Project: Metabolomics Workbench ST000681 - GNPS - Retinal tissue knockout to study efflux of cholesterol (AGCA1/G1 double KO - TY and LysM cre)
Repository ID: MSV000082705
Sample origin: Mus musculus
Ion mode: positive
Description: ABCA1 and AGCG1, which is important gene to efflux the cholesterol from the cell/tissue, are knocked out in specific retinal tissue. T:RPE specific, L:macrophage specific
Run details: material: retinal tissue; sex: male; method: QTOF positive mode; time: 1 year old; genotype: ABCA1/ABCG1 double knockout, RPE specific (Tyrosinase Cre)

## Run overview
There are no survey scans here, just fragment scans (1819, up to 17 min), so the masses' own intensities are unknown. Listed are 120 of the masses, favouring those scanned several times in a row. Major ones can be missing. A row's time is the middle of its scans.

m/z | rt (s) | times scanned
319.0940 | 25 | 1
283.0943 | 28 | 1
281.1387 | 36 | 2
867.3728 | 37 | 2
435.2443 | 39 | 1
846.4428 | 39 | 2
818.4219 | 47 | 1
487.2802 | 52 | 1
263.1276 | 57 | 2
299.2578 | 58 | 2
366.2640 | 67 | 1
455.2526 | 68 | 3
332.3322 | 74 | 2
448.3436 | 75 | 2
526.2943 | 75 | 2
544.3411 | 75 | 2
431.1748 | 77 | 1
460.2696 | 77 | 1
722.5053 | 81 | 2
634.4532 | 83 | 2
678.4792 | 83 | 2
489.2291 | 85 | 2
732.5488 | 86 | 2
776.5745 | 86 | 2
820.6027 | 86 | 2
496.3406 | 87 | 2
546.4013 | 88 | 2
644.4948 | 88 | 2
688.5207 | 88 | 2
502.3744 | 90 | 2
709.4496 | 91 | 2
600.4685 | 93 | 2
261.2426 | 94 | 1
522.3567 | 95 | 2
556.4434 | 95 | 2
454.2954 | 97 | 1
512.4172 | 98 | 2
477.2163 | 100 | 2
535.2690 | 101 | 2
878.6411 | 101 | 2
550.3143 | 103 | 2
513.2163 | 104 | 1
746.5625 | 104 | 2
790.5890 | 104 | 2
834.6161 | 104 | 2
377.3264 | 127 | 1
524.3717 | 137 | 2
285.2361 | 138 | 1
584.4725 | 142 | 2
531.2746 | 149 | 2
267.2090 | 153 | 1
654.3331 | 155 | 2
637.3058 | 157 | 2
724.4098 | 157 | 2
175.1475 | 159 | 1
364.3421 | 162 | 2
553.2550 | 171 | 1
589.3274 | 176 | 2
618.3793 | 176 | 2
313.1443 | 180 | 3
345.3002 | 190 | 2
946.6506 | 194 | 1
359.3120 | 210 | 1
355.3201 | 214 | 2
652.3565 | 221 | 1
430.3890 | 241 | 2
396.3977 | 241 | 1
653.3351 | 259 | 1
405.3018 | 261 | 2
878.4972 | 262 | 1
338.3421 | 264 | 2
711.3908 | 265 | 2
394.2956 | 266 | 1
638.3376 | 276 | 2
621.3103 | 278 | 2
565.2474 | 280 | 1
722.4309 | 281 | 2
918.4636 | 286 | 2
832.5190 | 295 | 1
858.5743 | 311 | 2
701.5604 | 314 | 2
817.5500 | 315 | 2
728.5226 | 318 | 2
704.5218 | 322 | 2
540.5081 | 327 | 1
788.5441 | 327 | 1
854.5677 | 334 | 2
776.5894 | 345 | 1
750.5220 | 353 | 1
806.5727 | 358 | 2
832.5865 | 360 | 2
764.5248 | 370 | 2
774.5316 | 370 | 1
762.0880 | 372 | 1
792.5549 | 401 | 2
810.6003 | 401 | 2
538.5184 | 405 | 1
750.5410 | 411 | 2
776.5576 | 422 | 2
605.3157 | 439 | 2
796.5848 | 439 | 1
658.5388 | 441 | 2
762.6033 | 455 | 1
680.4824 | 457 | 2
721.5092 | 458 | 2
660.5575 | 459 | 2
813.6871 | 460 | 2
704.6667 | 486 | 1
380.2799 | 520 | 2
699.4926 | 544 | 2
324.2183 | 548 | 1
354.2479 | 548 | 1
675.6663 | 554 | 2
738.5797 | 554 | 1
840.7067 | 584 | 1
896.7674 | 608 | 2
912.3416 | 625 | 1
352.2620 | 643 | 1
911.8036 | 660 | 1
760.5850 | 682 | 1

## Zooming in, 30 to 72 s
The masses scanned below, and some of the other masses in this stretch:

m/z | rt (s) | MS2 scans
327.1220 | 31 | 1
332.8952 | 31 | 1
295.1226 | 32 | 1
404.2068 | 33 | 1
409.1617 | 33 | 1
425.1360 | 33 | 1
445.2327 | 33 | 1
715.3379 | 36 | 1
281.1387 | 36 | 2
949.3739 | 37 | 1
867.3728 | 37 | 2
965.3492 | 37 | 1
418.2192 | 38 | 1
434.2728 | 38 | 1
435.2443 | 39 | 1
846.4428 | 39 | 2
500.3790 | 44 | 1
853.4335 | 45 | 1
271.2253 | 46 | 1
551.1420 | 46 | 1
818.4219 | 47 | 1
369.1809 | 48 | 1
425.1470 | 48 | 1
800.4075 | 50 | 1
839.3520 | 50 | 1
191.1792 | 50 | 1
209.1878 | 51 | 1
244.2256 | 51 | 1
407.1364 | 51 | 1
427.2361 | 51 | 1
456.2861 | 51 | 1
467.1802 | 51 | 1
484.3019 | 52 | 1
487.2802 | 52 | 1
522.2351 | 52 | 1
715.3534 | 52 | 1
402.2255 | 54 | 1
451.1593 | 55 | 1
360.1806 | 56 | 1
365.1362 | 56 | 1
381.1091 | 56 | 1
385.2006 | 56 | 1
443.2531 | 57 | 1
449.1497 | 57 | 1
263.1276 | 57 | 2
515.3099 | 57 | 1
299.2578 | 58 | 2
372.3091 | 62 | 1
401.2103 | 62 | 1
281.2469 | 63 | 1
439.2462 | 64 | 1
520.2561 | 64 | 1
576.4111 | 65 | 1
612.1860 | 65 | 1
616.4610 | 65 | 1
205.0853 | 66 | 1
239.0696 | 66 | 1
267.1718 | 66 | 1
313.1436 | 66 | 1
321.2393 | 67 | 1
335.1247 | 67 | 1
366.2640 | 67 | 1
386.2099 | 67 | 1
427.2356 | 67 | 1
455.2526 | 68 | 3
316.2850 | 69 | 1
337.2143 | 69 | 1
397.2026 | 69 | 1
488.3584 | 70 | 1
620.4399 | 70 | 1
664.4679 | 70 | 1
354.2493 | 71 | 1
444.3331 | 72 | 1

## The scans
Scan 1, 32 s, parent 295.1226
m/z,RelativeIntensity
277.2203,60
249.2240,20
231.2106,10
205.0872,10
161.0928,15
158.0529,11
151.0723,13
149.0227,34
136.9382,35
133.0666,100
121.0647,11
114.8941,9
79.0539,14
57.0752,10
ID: Low-mass fragments fit 79.0539 C6H7+. No formula scored well. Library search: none.

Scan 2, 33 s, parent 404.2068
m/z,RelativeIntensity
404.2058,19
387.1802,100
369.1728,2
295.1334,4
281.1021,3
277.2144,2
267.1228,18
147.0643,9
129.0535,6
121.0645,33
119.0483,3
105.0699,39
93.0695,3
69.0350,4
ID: C22H30NO6+; most likely C22H26O6 as [M+NH4]+. No structure assigned. Estimated probability 0.99.
Peak formulas, by exact mass:
105.0699 = C8H9+
121.0645 = C8H9O+
129.0535 = C6H9O3+
147.0643 = C6H11O4+
267.1228 = C14H19O5+
387.1802 = C22H27O6+
404.2058 = precursor
Chance of each structure for C22H26O6 [M+NH4]+:
Cc1ccc(C2OC3COC(c4ccc(C)cc4)OC3C(C(O)CO)O2)cc1, p=47%
Cc1cccc(C2OC3COC(c4cccc(C)c4)OC3C(C(O)CO)O2)c1, p=6%
Cc1ccccc1C1OC2COC(c3ccccc3C)OC2C(C(O)CO)O1, p=5%
Cc1ccc(C2OCC(C3OC(c4ccc(C)cc4)OC3C(O)CO)O2)cc1, p=4%
something else, p=38%

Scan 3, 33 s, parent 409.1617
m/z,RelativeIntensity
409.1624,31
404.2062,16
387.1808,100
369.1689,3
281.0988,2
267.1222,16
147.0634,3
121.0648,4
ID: Appears at about the same time as scan 2, and the two masses fit one molecule, C22H26O6, as [M+NH4]+ there and [M+Na]+ here. That would make the ion C22H26NaO6+.

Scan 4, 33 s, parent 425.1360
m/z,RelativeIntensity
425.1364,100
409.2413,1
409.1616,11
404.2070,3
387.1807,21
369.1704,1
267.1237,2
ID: Elutes with scan 2, and the two masses fit one molecule, C22H26O6, as [M+NH4]+ there and [M+K]+ here. So this ion is probably C22H26KO6+.

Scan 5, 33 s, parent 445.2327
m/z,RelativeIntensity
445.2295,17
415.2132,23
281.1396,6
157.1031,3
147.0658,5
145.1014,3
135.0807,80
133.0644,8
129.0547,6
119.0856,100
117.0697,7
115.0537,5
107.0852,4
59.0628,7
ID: Composition C24H33N2O6+; not identified further. This ion alone may not settle the call. Estimated probability 0.93.
Peak formulas, by exact mass:
107.0852 = C8H11+
115.0537 = C9H7+
117.0697 = C9H9+
119.0856 = C9H11+
129.0547 = C6H9O3+
133.0644 = C9H9O+
135.0807 = C9H11O+
147.0658 = C6H11O4+
281.1396 = C15H21O5+
445.2295 = precursor

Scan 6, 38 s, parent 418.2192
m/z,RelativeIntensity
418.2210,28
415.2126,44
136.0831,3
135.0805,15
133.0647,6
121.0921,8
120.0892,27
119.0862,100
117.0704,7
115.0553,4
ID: Low-mass fragments fit 119.0862 C9H11+, 117.0704 C9H9+. No formula scored well. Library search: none.

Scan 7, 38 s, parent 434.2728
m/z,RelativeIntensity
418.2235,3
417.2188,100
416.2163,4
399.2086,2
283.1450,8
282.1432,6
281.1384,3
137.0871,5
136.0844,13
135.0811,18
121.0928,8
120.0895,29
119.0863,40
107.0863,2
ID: Low-mass fragments fit 135.0811 C9H11O+, 119.0863 C9H11+. No formula scored well. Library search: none.

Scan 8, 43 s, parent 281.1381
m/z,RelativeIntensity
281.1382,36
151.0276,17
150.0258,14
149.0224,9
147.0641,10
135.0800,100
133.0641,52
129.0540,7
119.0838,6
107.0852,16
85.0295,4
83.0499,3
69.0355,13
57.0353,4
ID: Composition C15H21O5+; not identified further. Estimated probability 0.99.
Peak formulas, by exact mass:
107.0852 = C8H11+
129.0540 = C6H9O3+
133.0641 = C9H9O+
135.0800 = C9H11O+
147.0641 = C6H11O4+
149.0224 = C8H5O3+
281.1382 = precursor

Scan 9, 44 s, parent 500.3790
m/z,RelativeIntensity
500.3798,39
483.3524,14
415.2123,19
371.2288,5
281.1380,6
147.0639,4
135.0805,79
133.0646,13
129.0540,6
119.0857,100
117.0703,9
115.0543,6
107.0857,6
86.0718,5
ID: Mass differences fit NH3 to 483.3524. Low-mass fragments fit 119.0857 C9H11+, 117.0703 C9H9+, 115.0543 C9H7+, 107.0857 C8H11+. No formula scored well. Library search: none.

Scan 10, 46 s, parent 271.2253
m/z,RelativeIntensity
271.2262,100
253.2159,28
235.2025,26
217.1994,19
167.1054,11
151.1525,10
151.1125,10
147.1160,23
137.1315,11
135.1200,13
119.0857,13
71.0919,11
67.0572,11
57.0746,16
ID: Ion formula probably C16H31O3+.

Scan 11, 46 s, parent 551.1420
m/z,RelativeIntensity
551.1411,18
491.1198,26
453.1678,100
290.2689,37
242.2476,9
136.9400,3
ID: Mass differences fit C2H4O2 to 491.1198, H3PO4 to 453.1678. No formula scored well. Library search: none.

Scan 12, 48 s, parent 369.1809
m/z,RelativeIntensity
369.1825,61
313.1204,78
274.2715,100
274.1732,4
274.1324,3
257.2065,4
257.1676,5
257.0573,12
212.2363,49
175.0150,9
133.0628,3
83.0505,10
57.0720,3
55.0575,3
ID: C21H25N2O4+; most likely C21H24N2O4 as [M+H]+. No structure assigned.

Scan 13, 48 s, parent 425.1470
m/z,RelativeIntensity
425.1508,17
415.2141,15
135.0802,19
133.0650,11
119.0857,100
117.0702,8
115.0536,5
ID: Low-mass fragments fit 119.0857 C9H11+, 117.0702 C9H9+. No formula scored well. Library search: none.

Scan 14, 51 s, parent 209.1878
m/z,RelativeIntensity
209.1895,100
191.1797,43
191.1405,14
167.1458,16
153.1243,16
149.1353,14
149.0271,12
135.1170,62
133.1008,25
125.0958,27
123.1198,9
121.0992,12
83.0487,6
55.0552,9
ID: Mass differences fit C4H8 to 153.1243. Low-mass fragments fit 135.1170 C10H15+. No formula scored well. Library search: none.

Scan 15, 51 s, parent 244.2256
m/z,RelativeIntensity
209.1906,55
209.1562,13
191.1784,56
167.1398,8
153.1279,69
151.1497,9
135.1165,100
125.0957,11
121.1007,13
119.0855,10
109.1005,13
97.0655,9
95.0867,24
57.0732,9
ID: Composition C14H30NO2+; not identified further. Some main peaks are unassigned, so the spectrum may be mixed.

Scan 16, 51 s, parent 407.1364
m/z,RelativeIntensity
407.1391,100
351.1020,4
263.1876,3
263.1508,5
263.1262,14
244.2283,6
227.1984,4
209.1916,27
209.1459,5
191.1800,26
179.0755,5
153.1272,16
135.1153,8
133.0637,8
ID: Elutes with scan 12, and together they fit one molecule, C21H24N2O4, as [M+H]+ there and [M+K]+ here. That would make the ion C21H24KN2O4+.

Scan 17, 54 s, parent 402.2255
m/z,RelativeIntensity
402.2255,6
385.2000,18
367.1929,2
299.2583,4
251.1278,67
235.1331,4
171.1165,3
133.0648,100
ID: Ion formula probably C23H32NO5+. Estimated probability 0.67.
Peak formulas, by exact mass:
133.0648 = C9H9O+
235.1331 = C14H19O3+
251.1278 = C14H19O4+
385.2000 = C23H29O5+
402.2255 = precursor

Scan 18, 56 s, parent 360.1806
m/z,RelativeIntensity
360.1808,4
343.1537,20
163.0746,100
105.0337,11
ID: [M+NH4]+ of C20H22O5; a weak lead is Di(propylene glycol) dibenzoate, CC(COCC(C)OC(=O)c1ccccc1)OC(=O)c1ccccc1 or something close to it. Estimated probability 0.58.
Peak formulas, by exact mass:
105.0337 = C7H5O+
163.0746 = C10H11O2+
343.1537 = C20H23O5+
360.1808 = precursor
Chance of each structure for C20H22O5 [M+NH4]+:
Di(propylene glycol) dibenzoate, CC(COCC(C)OC(=O)c1ccccc1)OC(=O)c1ccccc1, p=40%
3-(3-benzoyloxypropoxy)propyl benzoate, O=C(OCCCOCCCOC(=O)c1ccccc1)c1ccccc1, p=8%
2-(2-benzoyloxypropoxy)propyl benzoate, CC(COC(=O)c1ccccc1)OCC(C)OC(=O)c1ccccc1, p=4%
2-(1-benzoyloxypropan-2-yloxy)propyl benzoate, CC(COC(=O)c1ccccc1)OC(C)COC(=O)c1ccccc1, p=3%
something else, p=45%

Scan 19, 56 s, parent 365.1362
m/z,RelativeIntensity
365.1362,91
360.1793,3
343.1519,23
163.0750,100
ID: Appears at about the same time as scan 18, and together they fit one molecule, C20H22O5, as [M+NH4]+ there and [M+Na]+ here. Tentatively Di(propylene glycol) dibenzoate, CC(COCC(C)OC(=O)c1ccccc1)OC(=O)c1ccccc1 (C20H22O5, [M+Na]+). Estimated probability 0.64. Likely class: Benzene and substituted derivatives. This ion alone may not settle the call.
Peak formulas, by exact mass:
163.0750 = C10H11O2+
365.1362 = precursor

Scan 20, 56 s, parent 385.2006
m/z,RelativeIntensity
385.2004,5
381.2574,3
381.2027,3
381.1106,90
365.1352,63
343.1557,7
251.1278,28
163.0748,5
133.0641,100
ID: Ion formula probably C23H29O5+. Some main peaks are unassigned, so the spectrum may be mixed.

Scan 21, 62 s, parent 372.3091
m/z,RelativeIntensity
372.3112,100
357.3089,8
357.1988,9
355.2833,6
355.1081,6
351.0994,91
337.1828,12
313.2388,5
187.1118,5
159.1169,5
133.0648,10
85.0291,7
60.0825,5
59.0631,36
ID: Low-mass fragments fit 159.1169 C12H15+, 85.0291 C4H5O2+. No formula scored well. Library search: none.

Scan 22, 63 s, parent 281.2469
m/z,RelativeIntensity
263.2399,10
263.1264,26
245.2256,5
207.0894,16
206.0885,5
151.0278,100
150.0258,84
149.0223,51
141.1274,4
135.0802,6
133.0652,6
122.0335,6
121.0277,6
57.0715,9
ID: Ion formula probably C18H33O2+. This ion alone may not settle the call. Some main peaks are unassigned, so the spectrum may be mixed.

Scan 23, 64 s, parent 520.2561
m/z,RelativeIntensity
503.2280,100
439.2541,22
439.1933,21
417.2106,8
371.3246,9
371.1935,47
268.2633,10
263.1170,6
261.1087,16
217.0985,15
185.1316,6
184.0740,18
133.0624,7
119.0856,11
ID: Mass differences fit NH3 to 503.2280. Low-mass fragments fit 119.0856 C9H11+. No formula scored well. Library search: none.

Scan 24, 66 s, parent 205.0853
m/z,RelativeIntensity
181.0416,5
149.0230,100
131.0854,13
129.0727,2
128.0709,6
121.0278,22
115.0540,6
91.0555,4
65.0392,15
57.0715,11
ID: Tentatively Monobutyl phthalate, CCCCOC(=O)c1ccccc1C(=O)O (C12H14O4, [M+H-H2O]+). Estimated probability 0.60.
Peak formulas, by exact mass:
65.0392 = C5H5+
115.0540 = C9H7+
121.0278 = C7H5O2+
131.0854 = C10H11+
149.0230 = C8H5O3+
Chance of each structure for C12H14O4 [M+H-H2O]+:
Monobutyl phthalate, CCCCOC(=O)c1ccccc1C(=O)O, p=60%
something else, p=40%

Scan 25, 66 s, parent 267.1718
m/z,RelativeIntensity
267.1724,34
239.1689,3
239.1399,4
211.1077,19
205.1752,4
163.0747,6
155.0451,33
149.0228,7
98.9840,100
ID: Tentatively Tributyl phosphate, CCCCOP(=O)(OCCCC)OCCCC (C12H27O4P, [M+H]+). A better scan would help confirm this. Estimated probability 0.69.
Peak formulas, by exact mass:
98.9840 = H4O4P+
211.1077 = C8H20O4P+
239.1399 = C10H24O4P+
267.1724 = precursor
Chance of each structure for C12H27O4P [M+H]+:
Tributyl phosphate, CCCCOP(=O)(OCCCC)OCCCC, p=69%
Triisobutyl phosphate, CC(C)COP(=O)(OCC(C)C)OCC(C)C, p=4%
something else, p=27%

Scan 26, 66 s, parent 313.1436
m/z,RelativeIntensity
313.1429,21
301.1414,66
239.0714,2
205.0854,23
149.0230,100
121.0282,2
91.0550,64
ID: Composition C19H21O4+; not identified further. Estimated probability 1.00.
Peak formulas, by exact mass:
91.0550 = C7H7+
149.0230 = C8H5O3+
205.0854 = C12H13O3+
313.1429 = precursor

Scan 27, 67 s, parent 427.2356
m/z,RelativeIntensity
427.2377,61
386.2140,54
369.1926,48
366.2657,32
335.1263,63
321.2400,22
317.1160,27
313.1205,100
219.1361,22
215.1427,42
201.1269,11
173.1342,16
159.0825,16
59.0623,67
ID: No formula scored well. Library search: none.

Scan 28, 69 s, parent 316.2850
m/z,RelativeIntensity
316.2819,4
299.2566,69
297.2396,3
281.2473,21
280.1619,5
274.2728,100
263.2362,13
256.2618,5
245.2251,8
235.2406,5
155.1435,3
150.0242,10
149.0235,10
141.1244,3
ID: Composition C18H38NO3+; not identified further. Estimated probability 1.00. Likely class: Fatty Acyls.
Peak formulas, by exact mass:
235.2406 = C17H31+
245.2251 = C18H29+
256.2618 = C16H34NO+
263.2362 = C18H31O+
274.2728 = C16H36NO2+
281.2473 = C18H33O2+
299.2566 = C18H35O3+
316.2819 = precursor

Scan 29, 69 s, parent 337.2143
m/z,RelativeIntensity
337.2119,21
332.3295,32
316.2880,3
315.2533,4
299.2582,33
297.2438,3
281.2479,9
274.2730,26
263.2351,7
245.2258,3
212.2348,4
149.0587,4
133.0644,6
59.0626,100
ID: Composition C18H34KO3+; not identified further. This ion alone may not settle the call. Some main peaks are unassigned, so the spectrum may be mixed.

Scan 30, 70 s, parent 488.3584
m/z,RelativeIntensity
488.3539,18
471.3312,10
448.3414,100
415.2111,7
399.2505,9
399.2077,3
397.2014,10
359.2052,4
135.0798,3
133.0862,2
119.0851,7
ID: No formula scored well. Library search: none.

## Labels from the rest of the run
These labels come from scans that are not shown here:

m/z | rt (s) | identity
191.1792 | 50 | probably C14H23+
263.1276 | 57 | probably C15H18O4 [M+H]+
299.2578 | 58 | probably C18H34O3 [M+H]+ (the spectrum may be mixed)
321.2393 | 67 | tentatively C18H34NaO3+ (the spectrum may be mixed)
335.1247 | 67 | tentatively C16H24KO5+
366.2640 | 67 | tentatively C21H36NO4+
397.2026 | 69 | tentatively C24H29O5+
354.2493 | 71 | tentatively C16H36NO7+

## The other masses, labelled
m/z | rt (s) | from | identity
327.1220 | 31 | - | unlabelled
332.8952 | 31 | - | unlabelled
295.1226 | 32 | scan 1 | unlabelled
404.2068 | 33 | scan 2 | probably C22H26O6 [M+NH4]+
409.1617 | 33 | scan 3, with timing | probably [M+Na]+ of the molecule that gives 404.2068 (C22H26O6)
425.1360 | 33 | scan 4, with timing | probably [M+K]+ of the molecule that gives 404.2068 (C22H26O6)
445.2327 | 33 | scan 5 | probably C24H33N2O6+
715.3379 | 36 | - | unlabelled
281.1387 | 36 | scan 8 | C15H21O5+
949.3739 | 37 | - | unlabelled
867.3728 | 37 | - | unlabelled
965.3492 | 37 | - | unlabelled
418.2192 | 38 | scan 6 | unlabelled
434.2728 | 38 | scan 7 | unlabelled
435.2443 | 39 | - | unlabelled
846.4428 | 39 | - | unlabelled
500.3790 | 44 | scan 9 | unlabelled
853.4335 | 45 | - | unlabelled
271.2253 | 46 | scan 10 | tentatively C16H31O3+
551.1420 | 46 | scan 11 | unlabelled
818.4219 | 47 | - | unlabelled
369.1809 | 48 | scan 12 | probably C21H24N2O4 [M+H]+
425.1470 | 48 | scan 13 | unlabelled
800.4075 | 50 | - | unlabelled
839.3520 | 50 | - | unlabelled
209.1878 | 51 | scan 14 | unlabelled
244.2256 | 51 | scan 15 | probably C14H30NO2+ (the spectrum may be mixed)
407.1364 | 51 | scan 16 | tentatively C21H24KN2O4+
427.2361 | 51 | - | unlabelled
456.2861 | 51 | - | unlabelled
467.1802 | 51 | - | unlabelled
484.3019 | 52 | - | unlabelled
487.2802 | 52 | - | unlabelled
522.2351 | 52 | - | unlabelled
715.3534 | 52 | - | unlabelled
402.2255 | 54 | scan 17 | tentatively C23H32NO5+
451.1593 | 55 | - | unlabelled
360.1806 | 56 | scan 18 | tentatively Di(propylene glycol) dibenzoate or an isomer, C20H22O5 [M+NH4]+, usually a lab contaminant
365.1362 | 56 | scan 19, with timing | probably [M+Na]+ of the molecule that gives 360.1806 (tentatively Di(propylene glycol) dibenzoate or an isomer), usually a lab contaminant
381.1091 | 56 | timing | probably [M+K]+ of the molecule that gives 360.1806 (tentatively Di(propylene glycol) dibenzoate or an isomer), usually a lab contaminant
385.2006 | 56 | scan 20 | tentatively C23H29O5+ (the spectrum may be mixed)
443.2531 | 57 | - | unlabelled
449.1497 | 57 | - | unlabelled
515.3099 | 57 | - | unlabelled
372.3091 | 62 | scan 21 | unlabelled
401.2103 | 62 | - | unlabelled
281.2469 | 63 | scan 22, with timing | probably [M+H-H2O]+ of the molecule that gives 299.2578 (C18H34O3)
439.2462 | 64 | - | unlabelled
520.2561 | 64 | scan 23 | unlabelled
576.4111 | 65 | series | likely an ethoxylated polymer, in a series with steps of C2H4O
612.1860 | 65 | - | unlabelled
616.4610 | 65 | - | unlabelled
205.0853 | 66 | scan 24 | tentatively Monobutyl phthalate, C12H14O4 [M+H-H2O]+, usually a lab contaminant
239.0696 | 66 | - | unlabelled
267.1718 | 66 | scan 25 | tentatively Tributyl phosphate, C12H27O4P [M+H]+, usually a lab contaminant
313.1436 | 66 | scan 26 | C19H21O4+
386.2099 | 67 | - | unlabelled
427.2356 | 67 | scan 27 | unlabelled
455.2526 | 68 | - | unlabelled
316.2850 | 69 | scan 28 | C18H38NO3+
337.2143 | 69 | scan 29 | probably C18H34KO3+ (the spectrum may be mixed)
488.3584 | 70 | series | likely an ethoxylated polymer, in a series with steps of C2H4O
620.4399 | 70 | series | likely an ethoxylated polymer, in a series with steps of C2H4O
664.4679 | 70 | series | likely an ethoxylated polymer, in a series with steps of C2H4O
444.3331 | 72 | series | likely an ethoxylated polymer, in a series with steps of C2H4O

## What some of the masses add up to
- At 33 s, 3 masses probably come from one molecule, C22H26O6: 404.2068 [M+NH4]+, 409.1617 [M+Na]+ and 425.1360 [M+K]+.
- At 56 s, 3 masses probably come from one molecule, tentatively Di(propylene glycol) dibenzoate or an isomer (C20H22O5), usually a lab contaminant: 360.1806 [M+NH4]+, 365.1362 [M+Na]+ and 381.1091 [M+K]+.
- At 58 s, 2 masses probably come from one molecule, C18H34O3: 299.2578 [M+H]+ and 281.2469 [M+H-H2O]+.